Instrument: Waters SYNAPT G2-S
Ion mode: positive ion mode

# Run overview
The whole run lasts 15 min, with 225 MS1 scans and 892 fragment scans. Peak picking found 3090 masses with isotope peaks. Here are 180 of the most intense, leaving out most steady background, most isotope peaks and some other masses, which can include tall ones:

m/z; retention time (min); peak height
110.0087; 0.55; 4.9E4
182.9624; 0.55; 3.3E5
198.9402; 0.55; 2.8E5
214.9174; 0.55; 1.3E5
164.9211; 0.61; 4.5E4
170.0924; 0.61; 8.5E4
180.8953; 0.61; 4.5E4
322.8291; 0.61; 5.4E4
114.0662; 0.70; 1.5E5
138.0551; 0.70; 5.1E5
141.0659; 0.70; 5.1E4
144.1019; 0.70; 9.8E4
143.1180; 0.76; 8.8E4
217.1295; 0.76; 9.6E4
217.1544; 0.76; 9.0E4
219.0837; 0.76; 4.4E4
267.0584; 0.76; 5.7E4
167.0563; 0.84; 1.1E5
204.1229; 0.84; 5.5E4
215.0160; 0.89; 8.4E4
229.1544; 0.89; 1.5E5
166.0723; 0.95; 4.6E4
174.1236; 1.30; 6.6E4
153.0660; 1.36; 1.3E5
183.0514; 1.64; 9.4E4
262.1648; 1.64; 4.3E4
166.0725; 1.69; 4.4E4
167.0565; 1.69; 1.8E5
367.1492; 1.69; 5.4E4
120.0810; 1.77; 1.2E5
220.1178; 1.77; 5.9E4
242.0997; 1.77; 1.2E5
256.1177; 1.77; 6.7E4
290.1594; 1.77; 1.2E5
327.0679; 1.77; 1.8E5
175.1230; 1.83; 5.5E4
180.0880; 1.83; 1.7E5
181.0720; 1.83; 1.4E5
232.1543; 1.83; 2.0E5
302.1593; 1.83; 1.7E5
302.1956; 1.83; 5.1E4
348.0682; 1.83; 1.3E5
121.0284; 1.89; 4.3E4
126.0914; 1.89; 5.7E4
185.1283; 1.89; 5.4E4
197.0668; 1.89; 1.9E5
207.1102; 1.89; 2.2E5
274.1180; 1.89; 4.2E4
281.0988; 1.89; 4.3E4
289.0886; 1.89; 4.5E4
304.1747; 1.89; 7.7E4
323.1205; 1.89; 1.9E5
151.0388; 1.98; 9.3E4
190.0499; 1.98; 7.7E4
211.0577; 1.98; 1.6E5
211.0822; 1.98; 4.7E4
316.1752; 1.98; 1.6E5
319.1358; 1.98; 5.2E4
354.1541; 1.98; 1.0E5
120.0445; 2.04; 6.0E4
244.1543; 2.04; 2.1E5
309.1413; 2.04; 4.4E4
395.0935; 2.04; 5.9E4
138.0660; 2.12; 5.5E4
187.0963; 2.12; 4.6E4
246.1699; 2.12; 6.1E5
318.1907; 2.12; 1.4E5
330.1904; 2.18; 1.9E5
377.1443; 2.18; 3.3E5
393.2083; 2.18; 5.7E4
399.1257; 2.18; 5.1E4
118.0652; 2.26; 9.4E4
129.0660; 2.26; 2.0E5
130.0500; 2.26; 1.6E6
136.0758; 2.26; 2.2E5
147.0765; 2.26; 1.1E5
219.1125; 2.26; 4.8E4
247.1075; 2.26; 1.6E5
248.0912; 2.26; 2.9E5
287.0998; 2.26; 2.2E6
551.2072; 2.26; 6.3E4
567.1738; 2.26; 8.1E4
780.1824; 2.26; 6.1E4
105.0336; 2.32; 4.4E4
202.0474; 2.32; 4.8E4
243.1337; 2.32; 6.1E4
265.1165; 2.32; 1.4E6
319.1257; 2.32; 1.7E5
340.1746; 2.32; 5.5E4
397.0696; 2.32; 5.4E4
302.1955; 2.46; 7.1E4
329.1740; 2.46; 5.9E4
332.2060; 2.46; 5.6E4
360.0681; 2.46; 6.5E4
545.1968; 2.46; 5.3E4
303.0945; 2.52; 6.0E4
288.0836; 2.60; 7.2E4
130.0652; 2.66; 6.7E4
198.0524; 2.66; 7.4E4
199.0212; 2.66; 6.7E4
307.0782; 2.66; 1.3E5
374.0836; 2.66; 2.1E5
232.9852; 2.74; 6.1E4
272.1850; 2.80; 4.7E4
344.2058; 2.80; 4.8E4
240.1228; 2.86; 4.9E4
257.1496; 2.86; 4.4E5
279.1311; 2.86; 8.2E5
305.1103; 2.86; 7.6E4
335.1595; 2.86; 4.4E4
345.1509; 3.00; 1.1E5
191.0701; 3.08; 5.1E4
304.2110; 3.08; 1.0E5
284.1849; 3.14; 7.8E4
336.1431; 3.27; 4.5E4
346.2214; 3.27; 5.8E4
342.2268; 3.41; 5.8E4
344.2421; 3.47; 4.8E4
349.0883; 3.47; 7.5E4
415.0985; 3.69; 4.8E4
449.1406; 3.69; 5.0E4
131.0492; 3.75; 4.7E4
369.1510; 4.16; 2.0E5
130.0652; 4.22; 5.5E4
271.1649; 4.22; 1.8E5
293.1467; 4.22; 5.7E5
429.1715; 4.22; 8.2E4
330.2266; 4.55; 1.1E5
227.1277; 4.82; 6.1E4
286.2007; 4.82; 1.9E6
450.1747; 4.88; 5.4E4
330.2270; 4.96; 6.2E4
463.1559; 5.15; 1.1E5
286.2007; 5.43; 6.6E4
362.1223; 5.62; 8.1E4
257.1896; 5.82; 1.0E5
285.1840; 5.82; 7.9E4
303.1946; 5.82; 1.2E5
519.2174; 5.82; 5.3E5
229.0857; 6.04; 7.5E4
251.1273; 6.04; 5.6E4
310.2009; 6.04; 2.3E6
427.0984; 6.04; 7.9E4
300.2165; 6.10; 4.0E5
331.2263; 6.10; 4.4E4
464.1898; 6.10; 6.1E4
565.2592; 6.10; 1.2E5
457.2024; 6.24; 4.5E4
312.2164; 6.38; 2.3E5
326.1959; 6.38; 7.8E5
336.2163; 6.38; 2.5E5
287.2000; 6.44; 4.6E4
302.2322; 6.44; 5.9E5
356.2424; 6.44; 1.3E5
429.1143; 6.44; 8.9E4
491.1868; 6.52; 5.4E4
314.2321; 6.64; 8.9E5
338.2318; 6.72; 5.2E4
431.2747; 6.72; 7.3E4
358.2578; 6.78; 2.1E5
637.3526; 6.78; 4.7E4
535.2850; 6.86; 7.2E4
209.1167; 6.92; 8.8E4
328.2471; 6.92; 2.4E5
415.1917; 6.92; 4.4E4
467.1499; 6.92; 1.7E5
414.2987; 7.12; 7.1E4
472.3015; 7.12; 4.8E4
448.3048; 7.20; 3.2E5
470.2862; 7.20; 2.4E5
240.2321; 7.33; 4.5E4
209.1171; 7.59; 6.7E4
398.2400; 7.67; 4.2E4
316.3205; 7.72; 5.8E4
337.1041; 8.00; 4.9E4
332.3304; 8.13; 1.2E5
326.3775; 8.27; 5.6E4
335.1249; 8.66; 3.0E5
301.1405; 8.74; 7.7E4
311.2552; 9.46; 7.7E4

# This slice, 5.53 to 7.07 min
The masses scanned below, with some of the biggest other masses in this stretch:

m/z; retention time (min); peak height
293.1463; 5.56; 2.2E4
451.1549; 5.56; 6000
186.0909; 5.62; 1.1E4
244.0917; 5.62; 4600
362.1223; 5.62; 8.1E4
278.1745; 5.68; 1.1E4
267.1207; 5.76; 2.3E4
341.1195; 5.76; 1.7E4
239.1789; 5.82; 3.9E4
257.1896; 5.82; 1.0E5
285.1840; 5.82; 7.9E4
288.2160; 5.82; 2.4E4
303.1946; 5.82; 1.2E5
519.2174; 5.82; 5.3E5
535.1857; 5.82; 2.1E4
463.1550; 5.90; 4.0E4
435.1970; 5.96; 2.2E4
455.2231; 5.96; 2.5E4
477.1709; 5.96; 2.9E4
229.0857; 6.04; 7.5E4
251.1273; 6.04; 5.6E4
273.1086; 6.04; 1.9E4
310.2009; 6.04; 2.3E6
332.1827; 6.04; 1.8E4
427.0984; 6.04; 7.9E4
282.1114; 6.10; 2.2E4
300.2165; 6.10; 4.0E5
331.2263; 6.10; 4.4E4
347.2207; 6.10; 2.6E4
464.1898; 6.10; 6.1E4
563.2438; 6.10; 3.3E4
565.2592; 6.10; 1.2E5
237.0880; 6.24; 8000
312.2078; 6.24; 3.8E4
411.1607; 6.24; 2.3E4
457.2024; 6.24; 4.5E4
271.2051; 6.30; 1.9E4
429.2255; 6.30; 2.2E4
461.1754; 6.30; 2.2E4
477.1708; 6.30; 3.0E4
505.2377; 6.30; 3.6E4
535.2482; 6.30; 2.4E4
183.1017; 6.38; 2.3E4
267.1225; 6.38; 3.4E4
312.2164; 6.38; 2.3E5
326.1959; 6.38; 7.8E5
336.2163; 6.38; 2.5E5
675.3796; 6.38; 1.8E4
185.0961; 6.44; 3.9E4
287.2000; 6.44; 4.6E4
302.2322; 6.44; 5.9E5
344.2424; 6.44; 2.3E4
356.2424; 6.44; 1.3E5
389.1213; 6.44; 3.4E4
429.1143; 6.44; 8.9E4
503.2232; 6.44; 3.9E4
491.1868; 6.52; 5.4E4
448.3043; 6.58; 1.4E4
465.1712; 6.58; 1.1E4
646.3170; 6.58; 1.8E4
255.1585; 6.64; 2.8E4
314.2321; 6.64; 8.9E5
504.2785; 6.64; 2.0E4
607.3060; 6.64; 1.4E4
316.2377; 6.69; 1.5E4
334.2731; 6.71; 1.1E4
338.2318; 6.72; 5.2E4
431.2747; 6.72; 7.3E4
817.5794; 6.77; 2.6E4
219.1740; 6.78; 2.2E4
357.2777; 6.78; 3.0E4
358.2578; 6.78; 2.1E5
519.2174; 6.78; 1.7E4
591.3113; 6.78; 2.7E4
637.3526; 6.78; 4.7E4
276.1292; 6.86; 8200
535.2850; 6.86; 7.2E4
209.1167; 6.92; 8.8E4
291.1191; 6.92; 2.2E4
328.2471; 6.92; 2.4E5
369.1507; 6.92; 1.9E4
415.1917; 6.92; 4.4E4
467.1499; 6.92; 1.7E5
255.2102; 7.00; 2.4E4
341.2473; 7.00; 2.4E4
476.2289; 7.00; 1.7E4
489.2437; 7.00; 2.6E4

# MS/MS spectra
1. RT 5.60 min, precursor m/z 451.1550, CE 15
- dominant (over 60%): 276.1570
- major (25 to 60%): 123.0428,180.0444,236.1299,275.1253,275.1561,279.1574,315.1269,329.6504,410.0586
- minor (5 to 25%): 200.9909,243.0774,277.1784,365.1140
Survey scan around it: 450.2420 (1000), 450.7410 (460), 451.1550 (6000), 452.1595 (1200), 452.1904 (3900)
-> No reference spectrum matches. Formula: undetermined. Neutral losses: C6H8O6 to 275.1253.

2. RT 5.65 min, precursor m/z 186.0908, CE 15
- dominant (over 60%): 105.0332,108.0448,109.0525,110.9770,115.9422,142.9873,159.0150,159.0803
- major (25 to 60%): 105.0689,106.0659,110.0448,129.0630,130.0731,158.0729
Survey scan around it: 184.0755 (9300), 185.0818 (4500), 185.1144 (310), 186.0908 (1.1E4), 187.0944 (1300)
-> Tentative composition C12H12NO+. Confidence 0.66.
Ranked candidates for C12H11NO [M+H]+: 4-Hydroxydiphenylamine, Oc1ccc(Nc2ccccc2)cc1 0.43; 3-hydroxydiphenylamine, Oc1cccc(Nc2ccccc2)c1 0.05; something else 0.52
Assigned peaks: 159.0803: C11H11O+ loss of HCN; 108.0448: C6H6NO+ loss of C6H6; 106.0659: C7H8N+ loss of C5H4O; 105.0689: C8H9+ loss of C4H3NO; 105.0332: C7H5O+ loss of C5H7N

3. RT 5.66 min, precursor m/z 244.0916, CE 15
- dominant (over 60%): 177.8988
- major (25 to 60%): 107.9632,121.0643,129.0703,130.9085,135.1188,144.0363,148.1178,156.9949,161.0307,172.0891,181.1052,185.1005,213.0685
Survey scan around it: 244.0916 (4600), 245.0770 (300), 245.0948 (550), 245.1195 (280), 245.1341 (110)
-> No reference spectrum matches. Formula: undetermined. By mass alone: 129.0703 C10H9+.

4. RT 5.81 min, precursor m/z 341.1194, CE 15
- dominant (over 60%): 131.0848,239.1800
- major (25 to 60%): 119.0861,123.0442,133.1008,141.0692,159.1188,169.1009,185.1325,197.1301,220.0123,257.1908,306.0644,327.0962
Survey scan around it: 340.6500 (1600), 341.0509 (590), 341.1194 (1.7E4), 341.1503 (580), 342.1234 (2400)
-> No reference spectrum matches. Formula: undetermined. By mass alone: 119.0861 C9H11+.

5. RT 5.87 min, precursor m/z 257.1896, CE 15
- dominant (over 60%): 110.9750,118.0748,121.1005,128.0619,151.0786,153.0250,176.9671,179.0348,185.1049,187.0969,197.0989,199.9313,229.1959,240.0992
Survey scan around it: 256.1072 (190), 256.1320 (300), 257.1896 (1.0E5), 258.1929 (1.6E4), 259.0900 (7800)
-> Composition C18H25O+; not identified further. This scan alone may not settle the call. Some main peaks are unassigned, so the spectrum may be mixed.

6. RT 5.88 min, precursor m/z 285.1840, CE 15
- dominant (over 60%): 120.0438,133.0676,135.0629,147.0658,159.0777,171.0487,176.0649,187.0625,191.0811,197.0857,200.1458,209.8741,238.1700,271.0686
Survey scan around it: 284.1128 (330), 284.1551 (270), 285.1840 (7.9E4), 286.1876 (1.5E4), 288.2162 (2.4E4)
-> Composition C19H25O2+; not identified further. This scan alone may not settle the call. Some main peaks are unassigned, so the spectrum may be mixed.

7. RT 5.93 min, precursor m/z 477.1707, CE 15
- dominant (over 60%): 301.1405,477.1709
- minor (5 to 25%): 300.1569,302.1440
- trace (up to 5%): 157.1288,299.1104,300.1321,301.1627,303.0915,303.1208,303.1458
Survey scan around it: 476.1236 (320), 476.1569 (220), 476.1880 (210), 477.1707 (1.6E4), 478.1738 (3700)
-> [M+Na]+ of C22H30O10; a weak lead is alpha-CEHC glucuronide, Cc1c(C)c2c(c(C)c1OC1OC(C(=O)O)C(O)C(O)C1O)CCC(C)(CCC(=O)O)O2 or something close to it. Confidence 0.55. Class: Organooxygen compounds.
Ranked candidates for C22H30O10 [M+Na]+: alpha-CEHC glucuronide, Cc1c(C)c2c(c(C)c1OC1OC(C(=O)O)C(O)C(O)C1O)CCC(C)(CCC(=O)O)O2 0.20; something else 0.80
Assigned peaks: 477.1709: precursor; 301.1405: C16H22NaO4+ loss of C6H8O6

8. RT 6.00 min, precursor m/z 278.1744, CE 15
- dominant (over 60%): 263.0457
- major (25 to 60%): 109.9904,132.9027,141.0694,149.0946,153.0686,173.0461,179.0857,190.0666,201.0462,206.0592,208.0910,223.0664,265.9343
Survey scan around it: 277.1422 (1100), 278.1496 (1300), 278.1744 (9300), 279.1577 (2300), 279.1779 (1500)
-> Composition C16H24NO3+; not identified further. This scan alone may not settle the call. Some main peaks are unassigned, so the spectrum may be mixed.

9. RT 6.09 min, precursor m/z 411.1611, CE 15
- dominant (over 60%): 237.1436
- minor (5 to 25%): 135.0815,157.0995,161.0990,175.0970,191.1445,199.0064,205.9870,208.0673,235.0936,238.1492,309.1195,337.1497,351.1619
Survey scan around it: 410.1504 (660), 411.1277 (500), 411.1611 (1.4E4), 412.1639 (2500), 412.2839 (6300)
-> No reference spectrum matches. Formula: undetermined. By mass alone: 135.0815 C9H11O+.

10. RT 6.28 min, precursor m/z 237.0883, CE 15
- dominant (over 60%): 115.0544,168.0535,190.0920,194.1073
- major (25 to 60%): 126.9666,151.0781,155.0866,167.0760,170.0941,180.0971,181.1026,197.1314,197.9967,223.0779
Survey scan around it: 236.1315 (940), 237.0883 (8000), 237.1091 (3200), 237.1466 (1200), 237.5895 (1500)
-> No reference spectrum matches. Formula: undetermined. By mass alone: 155.0866 C12H11+, 115.0544 C9H7+. The spectrum may be mixed.

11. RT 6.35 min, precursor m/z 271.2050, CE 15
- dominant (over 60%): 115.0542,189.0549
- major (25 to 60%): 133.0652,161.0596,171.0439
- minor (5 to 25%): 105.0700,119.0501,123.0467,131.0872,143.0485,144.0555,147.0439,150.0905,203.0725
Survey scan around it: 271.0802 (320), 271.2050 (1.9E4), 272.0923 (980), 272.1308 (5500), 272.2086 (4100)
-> Composition C19H27O+; not identified further. This scan alone may not settle the call. Some main peaks are unassigned, so the spectrum may be mixed.

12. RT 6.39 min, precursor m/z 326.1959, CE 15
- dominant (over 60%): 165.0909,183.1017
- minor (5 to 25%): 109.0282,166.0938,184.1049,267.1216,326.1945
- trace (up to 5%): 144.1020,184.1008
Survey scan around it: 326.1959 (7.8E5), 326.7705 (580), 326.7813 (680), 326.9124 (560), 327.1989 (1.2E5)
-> Tentative composition C17H28NO5+. Confidence 0.88.
Assigned peaks: 326.1945: precursor; 267.1216: C14H19O5+ loss of C3H9N; 183.1017: C10H15O3+ loss of C7H13NO2; 165.0909: C10H13O2+ loss of C7H15NO3; 144.1020: C7H14NO2+ loss of C10H14O3; 109.0282: C6H5O2+

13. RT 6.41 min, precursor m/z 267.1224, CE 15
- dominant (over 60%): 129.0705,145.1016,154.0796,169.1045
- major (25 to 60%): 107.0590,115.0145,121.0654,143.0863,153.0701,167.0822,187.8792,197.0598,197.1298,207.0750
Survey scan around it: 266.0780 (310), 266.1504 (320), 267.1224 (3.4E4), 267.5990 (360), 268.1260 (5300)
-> Tentative composition C14H19O5+. This scan alone may not settle the call. Some main peaks are unassigned, so the spectrum may be mixed.

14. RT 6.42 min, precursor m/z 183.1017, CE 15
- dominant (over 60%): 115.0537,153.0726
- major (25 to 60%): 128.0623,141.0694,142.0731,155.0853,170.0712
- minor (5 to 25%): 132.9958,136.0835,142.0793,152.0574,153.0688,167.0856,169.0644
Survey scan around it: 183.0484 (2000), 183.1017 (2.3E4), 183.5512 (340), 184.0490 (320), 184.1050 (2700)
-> Elutes with scan 12, whose fragments include this mass, so it may be a piece formed before the scan. From this scan alone: Tentative composition C10H15O3+. Some main peaks are unassigned, so the spectrum may be mixed.

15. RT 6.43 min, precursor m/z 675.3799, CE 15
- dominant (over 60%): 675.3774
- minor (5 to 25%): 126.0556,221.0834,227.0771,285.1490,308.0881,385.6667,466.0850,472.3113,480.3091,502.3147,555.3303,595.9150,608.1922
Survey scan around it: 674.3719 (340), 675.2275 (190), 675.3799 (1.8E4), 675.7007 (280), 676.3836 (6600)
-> C34H56N2NaO10+; most likely C34H56N2O10 as [M+Na]+. No structure assigned. This ion alone may not settle the call. Confidence 0.80.
Assigned peaks: 675.3774: precursor; 480.3091: C28H43NNaO4+ loss of C6H13NO6; 472.3113: C21H46NO10+; 285.1490: C18H21O3+; 227.0771: C7H15O8+; 126.0556: C6H8NO2+

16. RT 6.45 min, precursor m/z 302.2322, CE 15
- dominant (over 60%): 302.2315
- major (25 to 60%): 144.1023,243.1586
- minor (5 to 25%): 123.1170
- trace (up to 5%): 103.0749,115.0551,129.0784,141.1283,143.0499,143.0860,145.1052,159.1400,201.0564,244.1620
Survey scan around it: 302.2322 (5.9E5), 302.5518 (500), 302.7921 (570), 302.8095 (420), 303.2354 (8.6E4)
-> Likely the lipid CAR 9:0 (C16H31NO4, [M+H]+). Confidence 0.78.
Assigned peaks: 302.2315: precursor; 243.1586: C13H23O4+ loss of C3H9N; 144.1023: C7H14NO2+ loss of C9H18O2; 143.0860: C11H11+; 141.1283: C9H17O+ loss of C7H15NO3; 123.1170: C9H15+ loss of C7H17NO4; 115.0551: C9H7+; 103.0749: C5H11O2+ loss of C11H21NO2

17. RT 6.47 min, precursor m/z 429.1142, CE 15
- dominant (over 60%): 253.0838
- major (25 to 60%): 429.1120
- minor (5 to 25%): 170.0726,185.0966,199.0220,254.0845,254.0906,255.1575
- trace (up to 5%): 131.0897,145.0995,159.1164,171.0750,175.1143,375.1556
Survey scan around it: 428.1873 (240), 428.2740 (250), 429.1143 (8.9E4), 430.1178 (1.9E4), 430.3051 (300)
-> C20H22NaO9+; most likely C20H22O9 as [M+Na]+. No structure assigned. This scan alone may not settle the call. Confidence 0.92.
Ranked candidates for C20H22O9 [M+Na]+: Naproxen Glucuronide, COc1ccc2cc(C(C)C(=O)OC3OC(C(=O)O)C(O)C(O)C3O)ccc2c1 0.41; COc1ccc2cc(C(C)C(=O)OC3C(C(=O)O)OC(O)C(O)C3O)ccc2c1 0.03; something else 0.56
Assigned peaks: 429.1120: precursor; 253.0838: C14H14NaO3+ loss of C6H8O6; 199.0220: C6H8NaO6+; 185.0966: C13H13O+

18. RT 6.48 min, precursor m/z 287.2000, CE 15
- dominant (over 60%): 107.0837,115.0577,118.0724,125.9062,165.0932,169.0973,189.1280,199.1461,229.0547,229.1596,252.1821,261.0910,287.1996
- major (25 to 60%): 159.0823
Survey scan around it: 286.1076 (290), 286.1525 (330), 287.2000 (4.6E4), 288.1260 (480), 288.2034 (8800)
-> Composition C19H27O2+; not identified further. This scan alone may not settle the call. Some main peaks are unassigned, so the spectrum may be mixed.

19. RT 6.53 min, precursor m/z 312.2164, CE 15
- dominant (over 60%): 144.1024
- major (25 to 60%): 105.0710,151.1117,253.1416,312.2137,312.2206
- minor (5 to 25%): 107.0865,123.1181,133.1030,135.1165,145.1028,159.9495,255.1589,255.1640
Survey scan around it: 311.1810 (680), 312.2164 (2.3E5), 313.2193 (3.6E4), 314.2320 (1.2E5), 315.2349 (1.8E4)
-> Tentative composition C17H30NO4+. Confidence 0.83. Class: Fatty Acyls.
Assigned peaks: 312.2206: precursor; 312.2137: precursor; 255.1589: C14H23O4+ loss of C3H7N; 253.1416: C14H21O4+ loss of C3H9N; 151.1117: C10H15O+ loss of C7H15NO3; 144.1024: C7H14NO2+ loss of C10H16O2; 135.1165: C10H15+ loss of C7H15NO4; 123.1181: C9H15+ loss of C8H15NO4; 107.0865: C8H11+; 105.0710: C8H9+

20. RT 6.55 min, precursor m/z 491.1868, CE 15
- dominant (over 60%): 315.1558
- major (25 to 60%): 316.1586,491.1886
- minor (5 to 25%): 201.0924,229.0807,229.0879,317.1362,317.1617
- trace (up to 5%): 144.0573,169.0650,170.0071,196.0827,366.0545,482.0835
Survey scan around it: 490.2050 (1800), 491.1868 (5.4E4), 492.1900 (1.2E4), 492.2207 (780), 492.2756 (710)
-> C23H32NaO10+; most likely C23H32O10 as [M+Na]+. No structure assigned. Confidence 0.79.
Assigned peaks: 491.1886: precursor; 315.1558: C17H24NaO4+ loss of C6H8O6; 229.0879: C14H13O3+; 201.0924: C13H13O2+

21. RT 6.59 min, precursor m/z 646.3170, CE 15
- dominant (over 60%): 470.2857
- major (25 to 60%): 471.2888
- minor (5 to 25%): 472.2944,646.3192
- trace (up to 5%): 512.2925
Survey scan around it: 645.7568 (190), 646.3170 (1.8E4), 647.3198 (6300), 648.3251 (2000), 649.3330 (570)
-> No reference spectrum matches. Formula: undetermined. Neutral losses: C6H8O6 to 470.2857.

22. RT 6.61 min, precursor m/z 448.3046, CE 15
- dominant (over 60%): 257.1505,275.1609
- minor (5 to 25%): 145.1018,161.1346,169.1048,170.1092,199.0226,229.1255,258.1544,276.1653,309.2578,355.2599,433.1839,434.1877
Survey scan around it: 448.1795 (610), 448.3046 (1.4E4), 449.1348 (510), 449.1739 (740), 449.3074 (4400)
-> Tentative composition C26H42NO5+. This scan alone may not settle the call. Some main peaks are unassigned, so the spectrum may be mixed.

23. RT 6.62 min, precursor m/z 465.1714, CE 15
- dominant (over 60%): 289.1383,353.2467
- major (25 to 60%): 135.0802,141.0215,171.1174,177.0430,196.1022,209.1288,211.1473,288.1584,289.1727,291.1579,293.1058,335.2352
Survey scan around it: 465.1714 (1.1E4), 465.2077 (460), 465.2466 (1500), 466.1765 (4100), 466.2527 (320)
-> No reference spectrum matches. Formula: undetermined. Neutral losses: C6H8O6 to 289.1383. By mass alone: 171.1174 C13H15+.

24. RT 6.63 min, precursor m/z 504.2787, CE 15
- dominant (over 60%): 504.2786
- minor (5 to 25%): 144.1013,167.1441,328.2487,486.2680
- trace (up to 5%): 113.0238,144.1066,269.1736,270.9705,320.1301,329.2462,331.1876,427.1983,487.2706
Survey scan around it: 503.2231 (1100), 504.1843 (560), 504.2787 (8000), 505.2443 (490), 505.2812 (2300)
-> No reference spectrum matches. Formula: undetermined. Neutral losses: H2O to 486.2680, C6H8O6 to 328.2487. By mass alone: 167.1441 C11H19O+, 113.0238 C5H5O3+.

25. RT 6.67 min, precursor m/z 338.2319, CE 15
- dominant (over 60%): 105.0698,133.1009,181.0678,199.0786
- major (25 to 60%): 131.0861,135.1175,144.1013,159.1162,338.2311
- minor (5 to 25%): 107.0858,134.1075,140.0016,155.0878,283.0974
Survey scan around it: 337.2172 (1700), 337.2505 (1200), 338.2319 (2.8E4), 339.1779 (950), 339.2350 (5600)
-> Tentative composition C19H32NO4+. Confidence 0.74.
Assigned peaks: 338.2311: precursor; 159.1162: C12H15+ loss of C7H17NO4; 144.1013: C7H14NO2+ loss of C12H18O2; 135.1175: C10H15+; 133.1009: C10H13+; 131.0861: C10H11+; 107.0858: C8H11+; 105.0698: C8H9+

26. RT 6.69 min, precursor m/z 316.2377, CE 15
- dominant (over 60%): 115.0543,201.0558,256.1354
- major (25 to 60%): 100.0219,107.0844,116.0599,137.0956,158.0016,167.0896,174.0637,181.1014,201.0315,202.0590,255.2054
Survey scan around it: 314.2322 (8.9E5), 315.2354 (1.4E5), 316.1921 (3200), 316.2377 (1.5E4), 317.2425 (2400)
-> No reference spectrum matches. Formula: undetermined. By mass alone: 115.0543 C9H7+.

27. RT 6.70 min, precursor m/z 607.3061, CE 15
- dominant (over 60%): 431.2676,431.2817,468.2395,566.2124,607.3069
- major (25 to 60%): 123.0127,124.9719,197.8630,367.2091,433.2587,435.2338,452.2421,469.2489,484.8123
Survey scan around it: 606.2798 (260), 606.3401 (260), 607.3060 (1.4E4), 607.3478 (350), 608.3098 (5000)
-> C30H48NaO11+; most likely C30H48O11 as [M+Na]+. No structure assigned. Confidence 0.91. Class: Steroids and steroid derivatives. This scan alone may not settle the call.
Ranked candidates for C30H48O11 [M+Na]+: choloyl-24-O-(beta-glucuronate), CC(CCC(=O)OC1OC(C(=O)O)C(O)C(O)C1O)C1CCC2C3C(O)CC4CC(O)CCC4(C)C3CC(O)C12C 0.06; Cholic acid glucuronide, CC(CCC(=O)O)C1CCC2C3C(O)CC4CC(OC5OC(C(=O)O)C(O)C(O)C5O)CCC4(C)C3CC(O)C12C 0.04; something else 0.90
Assigned peaks: 607.3069: precursor; 435.2338: C22H36NaO7+ loss of C8H12O4; 431.2817: C26H39O5+ loss of C4H9NaO6; 431.2676: C22H39O8+ loss of C8H9NaO3

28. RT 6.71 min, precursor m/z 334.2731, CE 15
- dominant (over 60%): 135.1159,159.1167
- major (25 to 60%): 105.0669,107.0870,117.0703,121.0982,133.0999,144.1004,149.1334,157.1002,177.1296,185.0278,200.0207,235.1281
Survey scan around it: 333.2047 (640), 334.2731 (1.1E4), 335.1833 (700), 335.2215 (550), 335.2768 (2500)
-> Tentative composition C21H36NO2+. Some main peaks are unassigned, so the spectrum may be mixed.

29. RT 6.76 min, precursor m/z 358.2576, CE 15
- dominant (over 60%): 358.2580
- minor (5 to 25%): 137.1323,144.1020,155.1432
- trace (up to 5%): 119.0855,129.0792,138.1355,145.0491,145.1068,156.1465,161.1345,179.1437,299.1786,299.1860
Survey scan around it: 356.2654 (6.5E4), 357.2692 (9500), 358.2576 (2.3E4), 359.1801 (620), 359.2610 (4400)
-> C19H36NO5+; most likely C19H35NO5 as [M+H]+. No structure assigned. Confidence 0.87.
Assigned peaks: 358.2580: precursor; 299.1860: C16H27O5+ loss of C3H9N; 179.1437: C12H19O+ loss of C7H17NO4; 155.1432: C10H19O+; 145.0491: C6H9O4+; 144.1020: C7H14NO2+; 137.1323: C10H17+; 119.0855: C9H11+

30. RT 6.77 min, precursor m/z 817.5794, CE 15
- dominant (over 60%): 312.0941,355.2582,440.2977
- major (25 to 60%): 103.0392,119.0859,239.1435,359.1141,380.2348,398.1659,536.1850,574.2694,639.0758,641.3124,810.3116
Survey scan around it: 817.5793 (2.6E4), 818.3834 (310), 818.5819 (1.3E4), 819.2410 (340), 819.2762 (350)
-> Tentative composition C48H81O10+. This scan alone may not settle the call. Some main peaks are unassigned, so the spectrum may be mixed.

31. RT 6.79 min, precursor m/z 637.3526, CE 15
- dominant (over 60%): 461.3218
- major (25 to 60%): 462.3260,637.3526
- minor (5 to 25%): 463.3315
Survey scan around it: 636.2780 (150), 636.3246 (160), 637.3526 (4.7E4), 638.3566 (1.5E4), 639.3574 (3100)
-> Tentative composition C32H54NaO11+. This scan alone may not settle the call. Confidence 0.79.
Assigned peaks: 637.3526: precursor; 461.3218: C26H46NaO5+ loss of C6H8O6

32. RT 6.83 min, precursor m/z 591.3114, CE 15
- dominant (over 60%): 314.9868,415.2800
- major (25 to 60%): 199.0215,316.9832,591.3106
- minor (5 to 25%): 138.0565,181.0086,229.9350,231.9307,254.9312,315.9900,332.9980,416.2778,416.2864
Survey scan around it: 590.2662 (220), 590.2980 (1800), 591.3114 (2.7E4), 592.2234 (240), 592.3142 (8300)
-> Tentative composition C30H48NaO10+.

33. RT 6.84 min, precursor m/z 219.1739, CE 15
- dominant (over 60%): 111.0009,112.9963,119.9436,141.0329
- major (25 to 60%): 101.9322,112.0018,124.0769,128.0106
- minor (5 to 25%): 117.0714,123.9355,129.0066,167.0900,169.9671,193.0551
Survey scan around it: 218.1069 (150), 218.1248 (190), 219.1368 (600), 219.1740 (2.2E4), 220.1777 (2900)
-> Tentative composition C15H23O+. This scan alone may not settle the call. Some main peaks are unassigned, so the spectrum may be mixed.

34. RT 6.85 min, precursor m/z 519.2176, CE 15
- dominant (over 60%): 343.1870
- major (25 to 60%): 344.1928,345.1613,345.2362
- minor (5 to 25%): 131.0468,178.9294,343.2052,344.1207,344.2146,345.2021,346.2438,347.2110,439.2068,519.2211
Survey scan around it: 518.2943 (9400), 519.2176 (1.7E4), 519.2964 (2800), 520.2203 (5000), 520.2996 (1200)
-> Composition C25H36NaO10+; not identified further. This scan alone may not settle the call.

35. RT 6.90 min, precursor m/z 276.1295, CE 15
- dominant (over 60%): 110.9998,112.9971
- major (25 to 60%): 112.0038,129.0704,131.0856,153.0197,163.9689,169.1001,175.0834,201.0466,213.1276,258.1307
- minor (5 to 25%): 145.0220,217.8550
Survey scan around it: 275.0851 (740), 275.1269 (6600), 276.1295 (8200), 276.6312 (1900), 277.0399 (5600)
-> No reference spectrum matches. Formula: undetermined.

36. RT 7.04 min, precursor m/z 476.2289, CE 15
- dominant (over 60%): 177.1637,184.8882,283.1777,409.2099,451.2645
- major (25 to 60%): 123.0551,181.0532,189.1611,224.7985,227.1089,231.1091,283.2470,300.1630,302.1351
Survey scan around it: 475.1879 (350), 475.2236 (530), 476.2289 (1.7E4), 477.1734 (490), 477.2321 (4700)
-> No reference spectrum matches. Formula: undetermined.

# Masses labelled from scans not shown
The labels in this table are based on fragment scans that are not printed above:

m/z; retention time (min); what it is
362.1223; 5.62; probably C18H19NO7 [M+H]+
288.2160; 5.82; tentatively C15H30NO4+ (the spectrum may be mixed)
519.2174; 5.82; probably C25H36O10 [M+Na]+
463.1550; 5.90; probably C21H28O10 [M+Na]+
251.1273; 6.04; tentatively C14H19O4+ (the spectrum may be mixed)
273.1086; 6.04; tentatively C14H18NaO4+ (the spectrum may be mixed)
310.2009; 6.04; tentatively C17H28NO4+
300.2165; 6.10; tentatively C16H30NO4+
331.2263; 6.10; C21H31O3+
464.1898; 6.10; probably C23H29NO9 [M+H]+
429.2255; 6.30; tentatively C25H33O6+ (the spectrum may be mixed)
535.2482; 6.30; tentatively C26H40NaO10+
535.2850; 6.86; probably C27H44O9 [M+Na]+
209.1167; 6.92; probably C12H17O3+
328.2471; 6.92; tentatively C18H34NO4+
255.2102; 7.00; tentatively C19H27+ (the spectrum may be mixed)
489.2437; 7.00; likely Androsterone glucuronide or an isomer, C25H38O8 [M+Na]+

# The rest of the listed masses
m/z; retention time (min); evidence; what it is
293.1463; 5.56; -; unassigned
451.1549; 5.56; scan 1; unassigned
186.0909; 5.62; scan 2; tentatively C12H12NO+
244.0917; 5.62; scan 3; unassigned
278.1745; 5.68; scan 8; probably C16H24NO3+ (the spectrum may be mixed)
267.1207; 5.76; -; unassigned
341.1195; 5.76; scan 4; unassigned
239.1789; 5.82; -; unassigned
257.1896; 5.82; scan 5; probably C18H25O+ (the spectrum may be mixed)
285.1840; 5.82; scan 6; probably C19H25O2+ (the spectrum may be mixed)
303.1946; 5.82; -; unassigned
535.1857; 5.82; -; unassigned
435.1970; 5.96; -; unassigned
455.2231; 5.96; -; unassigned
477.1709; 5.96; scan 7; tentatively alpha-CEHC glucuronide or an isomer, C22H30O10 [M+Na]+
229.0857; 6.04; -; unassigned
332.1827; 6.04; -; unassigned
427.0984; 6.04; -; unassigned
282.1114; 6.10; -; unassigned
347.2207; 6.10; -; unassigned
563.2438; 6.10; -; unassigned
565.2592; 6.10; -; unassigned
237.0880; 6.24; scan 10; unassigned
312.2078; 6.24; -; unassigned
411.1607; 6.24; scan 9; unassigned
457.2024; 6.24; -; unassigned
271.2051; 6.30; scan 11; probably C19H27O+ (the spectrum may be mixed)
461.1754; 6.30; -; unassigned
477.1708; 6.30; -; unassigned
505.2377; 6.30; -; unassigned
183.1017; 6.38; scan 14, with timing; C10H15O3+, probably an in-source fragment of the molecule that gives 326.1959 (tentatively C17H28NO5+)
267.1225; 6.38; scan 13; tentatively C14H19O5+ (the spectrum may be mixed)
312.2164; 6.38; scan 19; tentatively C17H30NO4+
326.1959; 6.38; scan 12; tentatively C17H28NO5+
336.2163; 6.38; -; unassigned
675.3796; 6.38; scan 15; probably C34H56N2O10 [M+Na]+
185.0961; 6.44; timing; probably an in-source fragment of the molecule that gives 429.1143 (C20H22O9)
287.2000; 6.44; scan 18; probably C19H27O2+ (the spectrum may be mixed)
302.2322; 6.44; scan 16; likely CAR 9:0, C16H31NO4 [M+H]+
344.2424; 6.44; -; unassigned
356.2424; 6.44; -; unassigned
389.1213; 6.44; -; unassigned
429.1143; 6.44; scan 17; probably C20H22O9 [M+Na]+
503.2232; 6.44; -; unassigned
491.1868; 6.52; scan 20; probably C23H32O10 [M+Na]+
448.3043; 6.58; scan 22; tentatively C26H42NO5+ (the spectrum may be mixed)
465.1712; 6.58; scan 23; unassigned
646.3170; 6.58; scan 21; unassigned
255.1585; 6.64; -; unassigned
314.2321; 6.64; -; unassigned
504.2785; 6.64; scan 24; unassigned
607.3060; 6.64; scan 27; probably C30H48O11 [M+Na]+
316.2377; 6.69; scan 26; unassigned
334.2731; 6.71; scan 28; tentatively C21H36NO2+ (the spectrum may be mixed)
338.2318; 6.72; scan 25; tentatively C19H32NO4+
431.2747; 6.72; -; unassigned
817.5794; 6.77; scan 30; tentatively C48H81O10+ (the spectrum may be mixed)
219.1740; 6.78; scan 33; tentatively C15H23O+ (the spectrum may be mixed)
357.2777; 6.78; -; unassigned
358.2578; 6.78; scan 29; probably C19H35NO5 [M+H]+
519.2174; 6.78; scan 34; probably C25H36NaO10+
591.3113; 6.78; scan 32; tentatively C30H48NaO10+
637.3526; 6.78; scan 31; tentatively C32H54NaO11+
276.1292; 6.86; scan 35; unassigned
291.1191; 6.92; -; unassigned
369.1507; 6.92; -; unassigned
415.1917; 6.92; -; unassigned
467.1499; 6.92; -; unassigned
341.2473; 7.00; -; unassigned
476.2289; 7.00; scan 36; unassigned

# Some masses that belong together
- At 6.44 min, 2 masses probably come from one molecule, C20H22O9: 429.1143 [M+Na]+ and 185.0961 fragment.